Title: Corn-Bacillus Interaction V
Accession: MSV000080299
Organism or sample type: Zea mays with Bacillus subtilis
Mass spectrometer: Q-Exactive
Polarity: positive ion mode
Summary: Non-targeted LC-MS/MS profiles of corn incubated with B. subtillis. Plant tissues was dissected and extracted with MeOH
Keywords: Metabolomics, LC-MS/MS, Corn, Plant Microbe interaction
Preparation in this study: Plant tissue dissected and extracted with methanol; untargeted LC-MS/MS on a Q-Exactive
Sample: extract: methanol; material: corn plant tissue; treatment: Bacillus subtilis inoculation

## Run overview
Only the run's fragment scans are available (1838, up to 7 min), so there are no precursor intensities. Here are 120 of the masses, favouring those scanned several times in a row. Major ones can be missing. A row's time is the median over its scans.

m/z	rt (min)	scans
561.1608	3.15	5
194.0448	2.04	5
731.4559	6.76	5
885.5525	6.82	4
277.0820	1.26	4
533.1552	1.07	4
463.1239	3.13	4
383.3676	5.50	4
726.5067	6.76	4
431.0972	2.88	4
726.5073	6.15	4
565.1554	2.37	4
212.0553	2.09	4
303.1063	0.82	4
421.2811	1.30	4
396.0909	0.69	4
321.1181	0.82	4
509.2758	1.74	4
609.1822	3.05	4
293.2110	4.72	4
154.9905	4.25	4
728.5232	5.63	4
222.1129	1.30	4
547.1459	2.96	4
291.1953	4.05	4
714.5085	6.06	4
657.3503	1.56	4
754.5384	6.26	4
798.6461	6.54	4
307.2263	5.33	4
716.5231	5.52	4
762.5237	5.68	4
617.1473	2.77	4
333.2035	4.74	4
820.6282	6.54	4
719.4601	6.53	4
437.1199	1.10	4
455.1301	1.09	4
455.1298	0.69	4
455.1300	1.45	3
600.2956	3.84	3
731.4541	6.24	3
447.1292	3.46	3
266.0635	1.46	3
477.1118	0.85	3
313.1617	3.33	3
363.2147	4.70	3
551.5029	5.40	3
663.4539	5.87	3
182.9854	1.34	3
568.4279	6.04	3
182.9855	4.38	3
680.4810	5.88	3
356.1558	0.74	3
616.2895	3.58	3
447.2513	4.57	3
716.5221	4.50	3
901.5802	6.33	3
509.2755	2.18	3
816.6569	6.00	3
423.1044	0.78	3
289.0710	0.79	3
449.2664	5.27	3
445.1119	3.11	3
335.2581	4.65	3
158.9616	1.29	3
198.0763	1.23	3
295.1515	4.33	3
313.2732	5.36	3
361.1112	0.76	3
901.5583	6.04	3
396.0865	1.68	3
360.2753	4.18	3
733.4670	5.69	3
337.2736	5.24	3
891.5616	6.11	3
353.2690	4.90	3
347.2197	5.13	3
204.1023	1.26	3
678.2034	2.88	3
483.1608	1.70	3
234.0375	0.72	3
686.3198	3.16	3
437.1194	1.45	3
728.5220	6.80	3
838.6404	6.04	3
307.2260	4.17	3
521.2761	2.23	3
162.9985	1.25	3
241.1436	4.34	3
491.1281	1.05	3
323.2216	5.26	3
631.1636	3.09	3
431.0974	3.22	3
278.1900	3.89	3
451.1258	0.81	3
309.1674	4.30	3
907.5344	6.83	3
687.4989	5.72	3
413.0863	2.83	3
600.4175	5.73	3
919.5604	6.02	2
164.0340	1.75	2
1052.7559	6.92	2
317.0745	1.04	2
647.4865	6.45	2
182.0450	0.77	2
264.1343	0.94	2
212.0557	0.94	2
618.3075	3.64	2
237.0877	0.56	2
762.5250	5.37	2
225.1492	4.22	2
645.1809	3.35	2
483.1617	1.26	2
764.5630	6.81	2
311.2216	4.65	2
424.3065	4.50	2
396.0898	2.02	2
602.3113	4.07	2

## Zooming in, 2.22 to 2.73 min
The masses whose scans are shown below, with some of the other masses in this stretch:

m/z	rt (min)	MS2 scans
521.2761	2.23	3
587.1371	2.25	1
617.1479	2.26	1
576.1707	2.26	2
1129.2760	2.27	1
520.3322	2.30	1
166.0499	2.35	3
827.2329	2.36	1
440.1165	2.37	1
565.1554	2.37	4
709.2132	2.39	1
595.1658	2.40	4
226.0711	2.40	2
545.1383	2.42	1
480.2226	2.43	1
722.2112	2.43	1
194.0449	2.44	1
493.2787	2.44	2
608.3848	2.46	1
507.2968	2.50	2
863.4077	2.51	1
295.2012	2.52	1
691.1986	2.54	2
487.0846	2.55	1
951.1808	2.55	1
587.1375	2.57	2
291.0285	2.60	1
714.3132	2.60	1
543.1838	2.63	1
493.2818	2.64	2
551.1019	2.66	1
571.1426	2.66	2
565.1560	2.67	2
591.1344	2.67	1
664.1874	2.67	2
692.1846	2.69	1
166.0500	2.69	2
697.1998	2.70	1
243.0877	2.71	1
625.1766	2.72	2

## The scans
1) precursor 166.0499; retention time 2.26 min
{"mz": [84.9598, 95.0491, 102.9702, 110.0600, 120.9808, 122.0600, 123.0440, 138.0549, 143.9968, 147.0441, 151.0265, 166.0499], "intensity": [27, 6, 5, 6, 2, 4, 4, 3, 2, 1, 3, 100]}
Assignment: Composition C8H8NO3+; not identified further. Possibly formed in the source.

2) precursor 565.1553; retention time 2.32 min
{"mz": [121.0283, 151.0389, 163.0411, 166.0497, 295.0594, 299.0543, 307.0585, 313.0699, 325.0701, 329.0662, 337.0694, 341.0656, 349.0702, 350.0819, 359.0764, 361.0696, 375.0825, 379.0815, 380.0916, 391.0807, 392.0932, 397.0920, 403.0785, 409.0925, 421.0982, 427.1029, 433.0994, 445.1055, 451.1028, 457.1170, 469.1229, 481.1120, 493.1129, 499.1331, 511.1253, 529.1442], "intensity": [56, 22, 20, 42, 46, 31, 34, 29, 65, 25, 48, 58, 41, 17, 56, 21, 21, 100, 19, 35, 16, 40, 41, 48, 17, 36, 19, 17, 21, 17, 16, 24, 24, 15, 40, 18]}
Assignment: Composition C26H29O14+; not identified further.

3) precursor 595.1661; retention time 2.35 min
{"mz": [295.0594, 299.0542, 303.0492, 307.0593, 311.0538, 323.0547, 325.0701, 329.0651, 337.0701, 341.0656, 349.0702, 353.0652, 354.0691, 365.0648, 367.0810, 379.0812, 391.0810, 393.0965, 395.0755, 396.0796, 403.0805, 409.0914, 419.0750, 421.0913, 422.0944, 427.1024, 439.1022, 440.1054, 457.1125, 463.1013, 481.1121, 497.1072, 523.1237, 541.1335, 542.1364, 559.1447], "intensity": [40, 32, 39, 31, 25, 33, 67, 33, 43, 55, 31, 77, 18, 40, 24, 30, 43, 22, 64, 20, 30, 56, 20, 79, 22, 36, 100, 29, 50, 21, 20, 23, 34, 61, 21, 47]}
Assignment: Composition C27H31O15+; not identified further.
Peaks:
295.0594 = C17H11O5+
299.0542 = C16H11O6+
303.0492 = C15H11O7+
307.0593 = C18H11O5+
323.0547 = C18H11O6+
325.0701 = C18H13O6+
329.0651 = C17H13O7+
337.0701 = C19H13O6+
341.0656 = C18H13O7+
353.0652 = C19H13O7+
367.0810 = C20H15O7+
427.1024 = C22H19O9+
457.1125 = C23H21O10+
463.1013 = C25H19O9+
481.1121 = C25H21O10+
497.1072 = C25H21O11+
523.1237 = C27H23O11+
541.1335 = C27H25O12+
559.1447 = C27H27O13+

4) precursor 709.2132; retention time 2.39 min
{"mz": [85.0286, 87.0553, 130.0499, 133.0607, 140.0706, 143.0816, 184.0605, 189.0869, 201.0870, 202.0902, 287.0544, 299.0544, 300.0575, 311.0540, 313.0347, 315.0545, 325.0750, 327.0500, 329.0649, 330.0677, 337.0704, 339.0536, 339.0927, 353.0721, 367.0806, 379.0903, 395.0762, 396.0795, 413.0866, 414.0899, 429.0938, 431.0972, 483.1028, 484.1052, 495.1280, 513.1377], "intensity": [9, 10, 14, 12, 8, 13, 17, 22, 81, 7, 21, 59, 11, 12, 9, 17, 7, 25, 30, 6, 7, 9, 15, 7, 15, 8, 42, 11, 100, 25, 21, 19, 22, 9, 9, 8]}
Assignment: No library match. No formula scored well. Fragments with one fitting formula: 143.0816 C6H11N2O2+, 140.0706 C7H10NO2+, 130.0499 C5H8NO3+, 87.0553 C3H7N2O+, 85.0286 C4H5O2+.

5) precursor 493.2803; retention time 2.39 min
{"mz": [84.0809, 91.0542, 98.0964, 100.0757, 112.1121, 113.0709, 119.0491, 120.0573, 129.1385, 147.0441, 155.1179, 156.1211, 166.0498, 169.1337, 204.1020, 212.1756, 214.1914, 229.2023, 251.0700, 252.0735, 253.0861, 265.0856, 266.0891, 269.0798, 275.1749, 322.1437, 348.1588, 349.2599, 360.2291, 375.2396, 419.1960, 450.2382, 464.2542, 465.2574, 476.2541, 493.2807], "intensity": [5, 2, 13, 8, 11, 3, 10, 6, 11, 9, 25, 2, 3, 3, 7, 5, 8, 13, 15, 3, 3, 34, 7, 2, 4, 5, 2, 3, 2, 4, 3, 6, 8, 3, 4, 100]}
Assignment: [M+H]+ of C28H36N4O4; a weak lead is O=C1C2c3cc(ccc3OC2c2ccc(O)cc2)C2CC(O)=NCCCN1CCCCNCCCN2 or something close to it.
Ranked candidates for C28H36N4O4 [M+H]+:
35% O=C1C2c3cc(ccc3OC2c2ccc(O)cc2)C2CC(O)=NCCCN1CCCCNCCCN2
12% O=C1CC2NCCCNCCCCN(CCCN1)C(=O)C=Cc1ccc(O)c(c1)Oc1ccc2cc1
11% O=C1CC2NCCCNCCCCN(CCCN1)C(=O)C1c3c(cccc32)OC1c1ccc(O)cc1
6% O=C1CC2NCCCCNCCCN(CCCN1)C(=O)C1c3cc2ccc3OC1c1ccc(O)cc1
36% none of these
Peaks:
84.0809 = C5H10N+
91.0542 = C7H7+
98.0964 = C6H12N+
100.0757 = C5H10NO+
112.1121 = C7H14N+
113.0709 = C5H9N2O+
119.0491 = C8H7O+
120.0573 = C8H8O+•
129.1385 = C7H17N2+
147.0441 = C9H7O2+
155.1179 = C8H15N2O+
166.0498 = C8H8NO3+
169.1337 = C9H17N2O+
204.1020 = C12H14NO2+
212.1756 = C11H22N3O+
214.1914 = C11H24N3O+
229.2023 = C11H25N4O+
251.0700 = C16H11O3+
253.0861 = C16H13O3+
265.0856 = C17H13O3+
275.1749 = C16H23N2O2+
322.1437 = C20H20NO3+
348.1588 = C22H22NO3+
360.2291 = C20H30N3O3+
375.2396 = C20H31N4O3+
419.1960 = C25H27N2O4+
450.2382 = C26H32N3O4+
464.2542 = C27H34N3O4+
476.2541 = C28H34N3O4+
493.2807 = precursor

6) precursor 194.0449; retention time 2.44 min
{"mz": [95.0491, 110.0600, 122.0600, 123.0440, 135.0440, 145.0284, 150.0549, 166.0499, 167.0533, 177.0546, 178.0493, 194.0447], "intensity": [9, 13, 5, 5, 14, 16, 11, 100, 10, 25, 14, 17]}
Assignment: Composition C9H8NO4+; not identified further.
Peaks:
95.0491 = C6H7O+
110.0600 = C6H8NO+
122.0600 = C7H8NO+
123.0440 = C7H7O2+
135.0440 = C8H7O2+
150.0549 = C8H8NO2+
166.0499 = C8H8NO3+
194.0447 = precursor

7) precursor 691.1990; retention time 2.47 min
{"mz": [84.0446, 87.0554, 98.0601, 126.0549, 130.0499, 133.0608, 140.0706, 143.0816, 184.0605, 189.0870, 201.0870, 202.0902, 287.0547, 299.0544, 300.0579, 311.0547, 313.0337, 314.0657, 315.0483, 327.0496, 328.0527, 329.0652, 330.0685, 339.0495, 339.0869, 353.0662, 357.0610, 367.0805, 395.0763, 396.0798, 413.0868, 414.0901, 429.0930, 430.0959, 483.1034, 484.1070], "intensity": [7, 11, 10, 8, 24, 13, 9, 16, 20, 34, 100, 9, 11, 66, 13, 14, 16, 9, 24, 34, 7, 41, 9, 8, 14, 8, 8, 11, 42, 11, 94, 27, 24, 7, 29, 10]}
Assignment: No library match. Ranked ion formulas (unconfirmed): C32H39N2O11S2+, score 0.09. Fragments with one fitting formula: 143.0816 C6H11N2O2+, 140.0706 C7H10NO2+, 130.0499 C5H8NO3+, 126.0549 C6H8NO2+, 98.0601 C5H8NO+, 87.0554 C3H7N2O+, 84.0446 C4H6NO+.

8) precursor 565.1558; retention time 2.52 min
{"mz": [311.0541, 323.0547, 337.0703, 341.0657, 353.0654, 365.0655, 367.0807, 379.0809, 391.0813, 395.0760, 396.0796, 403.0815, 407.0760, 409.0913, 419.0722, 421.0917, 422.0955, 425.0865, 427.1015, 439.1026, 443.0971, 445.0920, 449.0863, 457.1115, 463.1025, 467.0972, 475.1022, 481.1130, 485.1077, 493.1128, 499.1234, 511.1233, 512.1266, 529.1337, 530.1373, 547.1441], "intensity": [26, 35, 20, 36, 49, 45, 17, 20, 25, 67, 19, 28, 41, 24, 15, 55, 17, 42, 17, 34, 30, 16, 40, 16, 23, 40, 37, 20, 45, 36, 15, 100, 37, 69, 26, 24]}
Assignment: [M+H]+ of C26H28O14; a weak lead is CC1OC(c2c(O)c(C3OCC(O)C(O)C3O)c3oc(-c4ccc(O)c(O)c4)cc(=O)c3c2O)C(O)C(O)C1O or something close to it. Likely class: Flavonoids.
Ranked candidates for C26H28O14 [M+H]+:
18% CC1OC(c2c(O)c(C3OCC(O)C(O)C3O)c3oc(-c4ccc(O)c(O)c4)cc(=O)c3c2O)C(O)C(O)C1O
10% CC1OC(c2c(O)c(C3OCC(O)C(O)C3O)c(O)c3c(=O)cc(-c4ccc(O)c(O)c4)oc23)C(O)C(O)C1O
72% none of these
Peaks:
311.0541 = C17H11O6+
323.0547 = C18H11O6+
337.0703 = C19H13O6+
341.0657 = C18H13O7+
353.0654 = C19H13O7+
367.0807 = C20H15O7+
403.0815 = C23H15O7+
421.0917 = C23H17O8+
427.1015 = C22H19O9+
439.1026 = C23H19O9+
443.0971 = C22H19O10+
445.0920 = C25H17O8+
449.0863 = C24H17O9+
457.1115 = C23H21O10+
463.1025 = C25H19O9+
467.0972 = C24H19O10+
475.1022 = C26H19O9+
481.1130 = C25H21O10+
485.1077 = C24H21O11+
493.1128 = C26H21O10+
499.1234 = C25H23O11+
511.1233 = C26H23O11+
529.1337 = C26H25O12+
547.1441 = C26H27O13+

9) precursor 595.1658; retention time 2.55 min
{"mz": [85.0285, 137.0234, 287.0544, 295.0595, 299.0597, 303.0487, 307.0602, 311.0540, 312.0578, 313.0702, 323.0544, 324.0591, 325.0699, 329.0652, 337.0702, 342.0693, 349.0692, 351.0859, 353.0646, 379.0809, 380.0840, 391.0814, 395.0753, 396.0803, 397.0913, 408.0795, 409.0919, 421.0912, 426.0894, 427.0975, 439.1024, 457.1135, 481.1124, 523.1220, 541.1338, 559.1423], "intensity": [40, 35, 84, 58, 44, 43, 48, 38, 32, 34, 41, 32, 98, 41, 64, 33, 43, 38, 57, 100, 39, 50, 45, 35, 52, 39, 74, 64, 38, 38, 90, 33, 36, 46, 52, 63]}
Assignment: Composition C27H31O15+; not identified further.

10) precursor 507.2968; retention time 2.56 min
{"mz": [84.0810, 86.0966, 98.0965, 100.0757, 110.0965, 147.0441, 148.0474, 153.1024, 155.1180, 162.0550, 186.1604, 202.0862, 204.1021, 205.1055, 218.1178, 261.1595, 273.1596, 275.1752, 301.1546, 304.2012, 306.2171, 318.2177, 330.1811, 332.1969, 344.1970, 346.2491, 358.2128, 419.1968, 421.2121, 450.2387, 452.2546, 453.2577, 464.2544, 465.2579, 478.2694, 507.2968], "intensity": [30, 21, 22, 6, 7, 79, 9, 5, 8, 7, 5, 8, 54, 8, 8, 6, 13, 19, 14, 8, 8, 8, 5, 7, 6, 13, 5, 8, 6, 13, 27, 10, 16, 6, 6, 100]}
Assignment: Likely formula C29H38N4O4 ([M+H]+, ion C29H39N4O4+).
Peaks:
84.0810 = C5H10N+
86.0966 = C5H12N+
98.0965 = C6H12N+
100.0757 = C5H10NO+
110.0965 = C7H12N+
147.0441 = C9H7O2+
153.1024 = C8H13N2O+
155.1180 = C8H15N2O+
162.0550 = C9H8NO2+
186.1604 = C9H20N3O+
202.0862 = C12H12NO2+
204.1021 = C12H14NO2+
218.1178 = C13H16NO2+
261.1595 = C15H21N2O2+
273.1596 = C16H21N2O2+
275.1752 = C16H23N2O2+
301.1546 = C17H21N2O3+
304.2012 = C17H26N3O2+
306.2171 = C17H28N3O2+
318.2177 = C18H28N3O2+
330.1811 = C18H24N3O3+
332.1969 = C18H26N3O3+
344.1970 = C19H26N3O3+
346.2491 = C20H32N3O2+
358.2128 = C20H28N3O3+
419.1968 = C25H27N2O4+
421.2121 = C25H29N2O4+
450.2387 = C26H32N3O4+
452.2546 = C26H34N3O4+
464.2544 = C27H34N3O4+
478.2694 = C28H36N3O4+
507.2968 = precursor

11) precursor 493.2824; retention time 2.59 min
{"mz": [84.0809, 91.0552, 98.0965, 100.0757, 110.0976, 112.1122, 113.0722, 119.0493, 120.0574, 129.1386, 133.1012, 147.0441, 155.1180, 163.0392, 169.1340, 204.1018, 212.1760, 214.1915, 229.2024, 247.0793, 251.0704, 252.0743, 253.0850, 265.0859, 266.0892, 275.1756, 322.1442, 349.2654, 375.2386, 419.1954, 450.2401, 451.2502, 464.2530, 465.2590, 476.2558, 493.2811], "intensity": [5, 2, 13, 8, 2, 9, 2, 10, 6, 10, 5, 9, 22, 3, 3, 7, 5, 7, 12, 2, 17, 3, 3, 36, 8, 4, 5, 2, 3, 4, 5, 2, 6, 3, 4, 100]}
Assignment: [M+H]+ of C28H36N4O4; a weak lead is O=C1C2c3cc(ccc3OC2c2ccc(O)cc2)C2CC(O)=NCCCN1CCCCNCCCN2 or something close to it.
Ranked candidates for C28H36N4O4 [M+H]+:
35% O=C1C2c3cc(ccc3OC2c2ccc(O)cc2)C2CC(O)=NCCCN1CCCCNCCCN2
12% O=C1CC2NCCCNCCCCN(CCCN1)C(=O)C=Cc1ccc(O)c(c1)Oc1ccc2cc1
11% O=C1CC2NCCCNCCCCN(CCCN1)C(=O)C1c3c(cccc32)OC1c1ccc(O)cc1
6% O=C1CC2NCCCCNCCCN(CCCN1)C(=O)C1c3cc2ccc3OC1c1ccc(O)cc1
36% none of these
Peaks:
84.0809 = C5H10N+
91.0552 = C7H7+
98.0965 = C6H12N+
100.0757 = C5H10NO+
112.1122 = C7H14N+
119.0493 = C8H7O+
120.0574 = C8H8O+•
129.1386 = C7H17N2+
133.1012 = C10H13+
147.0441 = C9H7O2+
155.1180 = C8H15N2O+
163.0392 = C9H7O3+
169.1340 = C9H17N2O+
204.1018 = C12H14NO2+
212.1760 = C11H22N3O+
214.1915 = C11H24N3O+
229.2024 = C11H25N4O+
251.0704 = C16H11O3+
265.0859 = C17H13O3+
275.1756 = C16H23N2O2+
322.1442 = C20H20NO3+
375.2386 = C20H31N4O3+
419.1954 = C25H27N2O4+
450.2401 = C26H32N3O4+
464.2530 = C27H34N3O4+
476.2558 = C28H34N3O4+
493.2811 = precursor

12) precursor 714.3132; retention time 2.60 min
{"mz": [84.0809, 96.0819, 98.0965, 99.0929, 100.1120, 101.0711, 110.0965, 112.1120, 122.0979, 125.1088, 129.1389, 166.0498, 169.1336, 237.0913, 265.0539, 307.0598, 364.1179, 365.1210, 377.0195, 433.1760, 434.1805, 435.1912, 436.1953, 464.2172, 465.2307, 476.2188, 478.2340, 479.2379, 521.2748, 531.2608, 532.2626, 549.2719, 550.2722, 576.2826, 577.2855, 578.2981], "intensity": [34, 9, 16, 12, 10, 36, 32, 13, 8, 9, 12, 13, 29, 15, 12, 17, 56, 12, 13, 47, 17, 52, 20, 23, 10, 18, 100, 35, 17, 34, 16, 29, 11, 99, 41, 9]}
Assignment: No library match. Ranked ion formulas (unconfirmed): C38H44N5O9+, score 0.10. Fragments with one fitting formula: 169.1336 C9H17N2O+, 129.1389 C7H17N2+, 112.1120 C7H14N+, 110.0965 C7H12N+, 101.0711 C4H9N2O+, 100.1120 C6H14N+, 98.0965 C6H12N+, 84.0809 C5H10N+.

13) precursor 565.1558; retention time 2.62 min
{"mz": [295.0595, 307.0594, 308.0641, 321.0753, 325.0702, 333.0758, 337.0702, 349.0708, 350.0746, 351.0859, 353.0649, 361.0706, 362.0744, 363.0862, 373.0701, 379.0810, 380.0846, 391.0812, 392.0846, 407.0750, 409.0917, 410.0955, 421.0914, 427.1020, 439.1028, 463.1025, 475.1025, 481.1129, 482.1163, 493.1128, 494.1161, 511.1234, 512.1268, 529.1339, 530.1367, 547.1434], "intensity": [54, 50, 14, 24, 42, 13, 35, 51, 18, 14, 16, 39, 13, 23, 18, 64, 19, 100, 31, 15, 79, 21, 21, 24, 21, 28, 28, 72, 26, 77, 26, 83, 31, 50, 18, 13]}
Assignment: Composition C26H29O14+; not identified further.
Peaks:
295.0595 = C17H11O5+
307.0594 = C18H11O5+
321.0753 = C19H13O5+
325.0702 = C18H13O6+
337.0702 = C19H13O6+
351.0859 = C20H15O6+
353.0649 = C19H13O7+
421.0914 = C23H17O8+
427.1020 = C22H19O9+
439.1028 = C23H19O9+
463.1025 = C25H19O9+
475.1025 = C26H19O9+
481.1129 = C25H21O10+
493.1128 = C26H21O10+
511.1234 = C26H23O11+
529.1339 = C26H25O12+
547.1434 = C26H27O13+

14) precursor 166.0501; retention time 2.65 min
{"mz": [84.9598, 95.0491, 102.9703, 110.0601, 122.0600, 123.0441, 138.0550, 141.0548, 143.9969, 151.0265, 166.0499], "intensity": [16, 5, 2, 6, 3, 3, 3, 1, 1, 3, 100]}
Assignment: Likely calcium adduct ion: CaC2H12N3O3+.

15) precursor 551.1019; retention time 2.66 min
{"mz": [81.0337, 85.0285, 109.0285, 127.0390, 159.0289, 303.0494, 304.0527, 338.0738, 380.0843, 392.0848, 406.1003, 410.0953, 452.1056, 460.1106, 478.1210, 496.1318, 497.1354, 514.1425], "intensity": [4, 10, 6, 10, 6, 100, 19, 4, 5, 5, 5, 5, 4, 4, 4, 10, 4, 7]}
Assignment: [M+H]+ of C24H22O15; a weak lead is Quercetin 3-O-malonylglucoside, O=C(O)CC(=O)OCC1OC(Oc2c(-c3ccc(O)c(O)c3)oc3cc(O)cc(O)c3c2=O)C(O)C(O)C1O or something close to it. Likely class: Flavonoids. This scan alone may not settle the call.
Peaks:
81.0337 = C5H5O+
85.0285 = C4H5O2+
109.0285 = C6H5O2+
127.0390 = C6H7O3+
159.0289 = C6H7O5+
303.0494 = C15H11O7+

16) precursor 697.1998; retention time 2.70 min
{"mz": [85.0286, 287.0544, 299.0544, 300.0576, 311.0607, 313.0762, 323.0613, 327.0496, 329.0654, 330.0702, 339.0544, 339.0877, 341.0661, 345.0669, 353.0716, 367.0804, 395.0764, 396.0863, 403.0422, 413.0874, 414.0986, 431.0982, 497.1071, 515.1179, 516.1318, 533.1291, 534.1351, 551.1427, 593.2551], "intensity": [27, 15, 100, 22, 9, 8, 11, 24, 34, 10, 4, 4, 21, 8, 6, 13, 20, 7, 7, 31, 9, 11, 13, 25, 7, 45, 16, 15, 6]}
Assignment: Best ion formula, uncertain: C31H37O18+.
Peaks:
85.0286 = C4H5O2+
287.0544 = C15H11O6+
299.0544 = C16H11O6+
311.0607 = C10H15O11+
313.0762 = C10H17O11+
323.0613 = C11H15O11+
327.0496 = C17H11O7+
329.0654 = C17H13O7+
339.0877 = C19H15O6+
341.0661 = C18H13O7+
345.0669 = C10H17O13+
353.0716 = C12H17O12+
367.0804 = C20H15O7+
395.0764 = C21H15O8+
413.0874 = C21H17O9+
431.0982 = C21H19O10+
515.1179 = C25H23O12+
533.1291 = C25H25O13+

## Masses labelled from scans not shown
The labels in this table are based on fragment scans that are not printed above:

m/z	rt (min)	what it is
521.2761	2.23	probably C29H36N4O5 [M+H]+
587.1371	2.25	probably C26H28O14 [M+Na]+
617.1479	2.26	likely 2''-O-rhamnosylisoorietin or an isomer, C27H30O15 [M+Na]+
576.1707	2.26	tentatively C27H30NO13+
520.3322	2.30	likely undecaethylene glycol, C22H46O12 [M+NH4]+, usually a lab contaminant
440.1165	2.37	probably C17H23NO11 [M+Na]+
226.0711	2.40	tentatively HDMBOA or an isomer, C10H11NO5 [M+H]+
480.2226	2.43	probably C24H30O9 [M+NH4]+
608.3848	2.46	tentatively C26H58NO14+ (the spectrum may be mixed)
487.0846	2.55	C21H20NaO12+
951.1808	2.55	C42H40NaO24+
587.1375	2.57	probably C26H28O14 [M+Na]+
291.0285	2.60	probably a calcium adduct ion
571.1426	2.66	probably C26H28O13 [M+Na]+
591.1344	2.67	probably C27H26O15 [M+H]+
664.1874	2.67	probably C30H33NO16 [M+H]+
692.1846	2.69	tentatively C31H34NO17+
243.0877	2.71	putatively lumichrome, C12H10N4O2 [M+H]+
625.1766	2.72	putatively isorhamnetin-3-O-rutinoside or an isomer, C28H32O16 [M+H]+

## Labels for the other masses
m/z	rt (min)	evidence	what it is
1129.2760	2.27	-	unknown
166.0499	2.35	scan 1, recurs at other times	probably C8H8NO3+ (perhaps background, or a peak's tail)
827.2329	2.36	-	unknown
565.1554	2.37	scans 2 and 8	tentatively CC1OC(c2c(O)c(C3OCC(O)C(O)C3O)c3oc(-c4ccc(O)c(O)c4)cc(=O)c3c2O)C(O)C(O)C1O or an isomer, C26H28O14 [M+H]+
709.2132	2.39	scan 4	unknown
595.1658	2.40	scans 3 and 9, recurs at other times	C27H31O15+ (perhaps background, or a peak's tail)
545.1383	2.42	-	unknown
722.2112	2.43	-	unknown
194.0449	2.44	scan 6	C9H8NO4+
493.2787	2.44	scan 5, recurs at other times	tentatively O=C1C2c3cc(ccc3OC2c2ccc(O)cc2)C2CC(O)=NCCCN1CCCCNCCCN2 or an isomer, C28H36N4O4 [M+H]+ (perhaps background, or a peak's tail)
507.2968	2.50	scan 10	probably C29H38N4O4 [M+H]+
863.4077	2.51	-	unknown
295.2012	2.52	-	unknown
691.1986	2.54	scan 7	unknown
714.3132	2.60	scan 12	unknown
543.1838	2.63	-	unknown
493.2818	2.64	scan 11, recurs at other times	tentatively O=C1C2c3cc(ccc3OC2c2ccc(O)cc2)C2CC(O)=NCCCN1CCCCNCCCN2 or an isomer, C28H36N4O4 [M+H]+ (perhaps background, or a peak's tail)
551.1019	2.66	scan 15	tentatively Quercetin 3-O-malonylglucoside or an isomer, C24H22O15 [M+H]+
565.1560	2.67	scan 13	C26H29O14+
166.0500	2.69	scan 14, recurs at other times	probably a calcium adduct ion (perhaps background, or a peak's tail)
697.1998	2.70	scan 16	tentatively C31H37O18+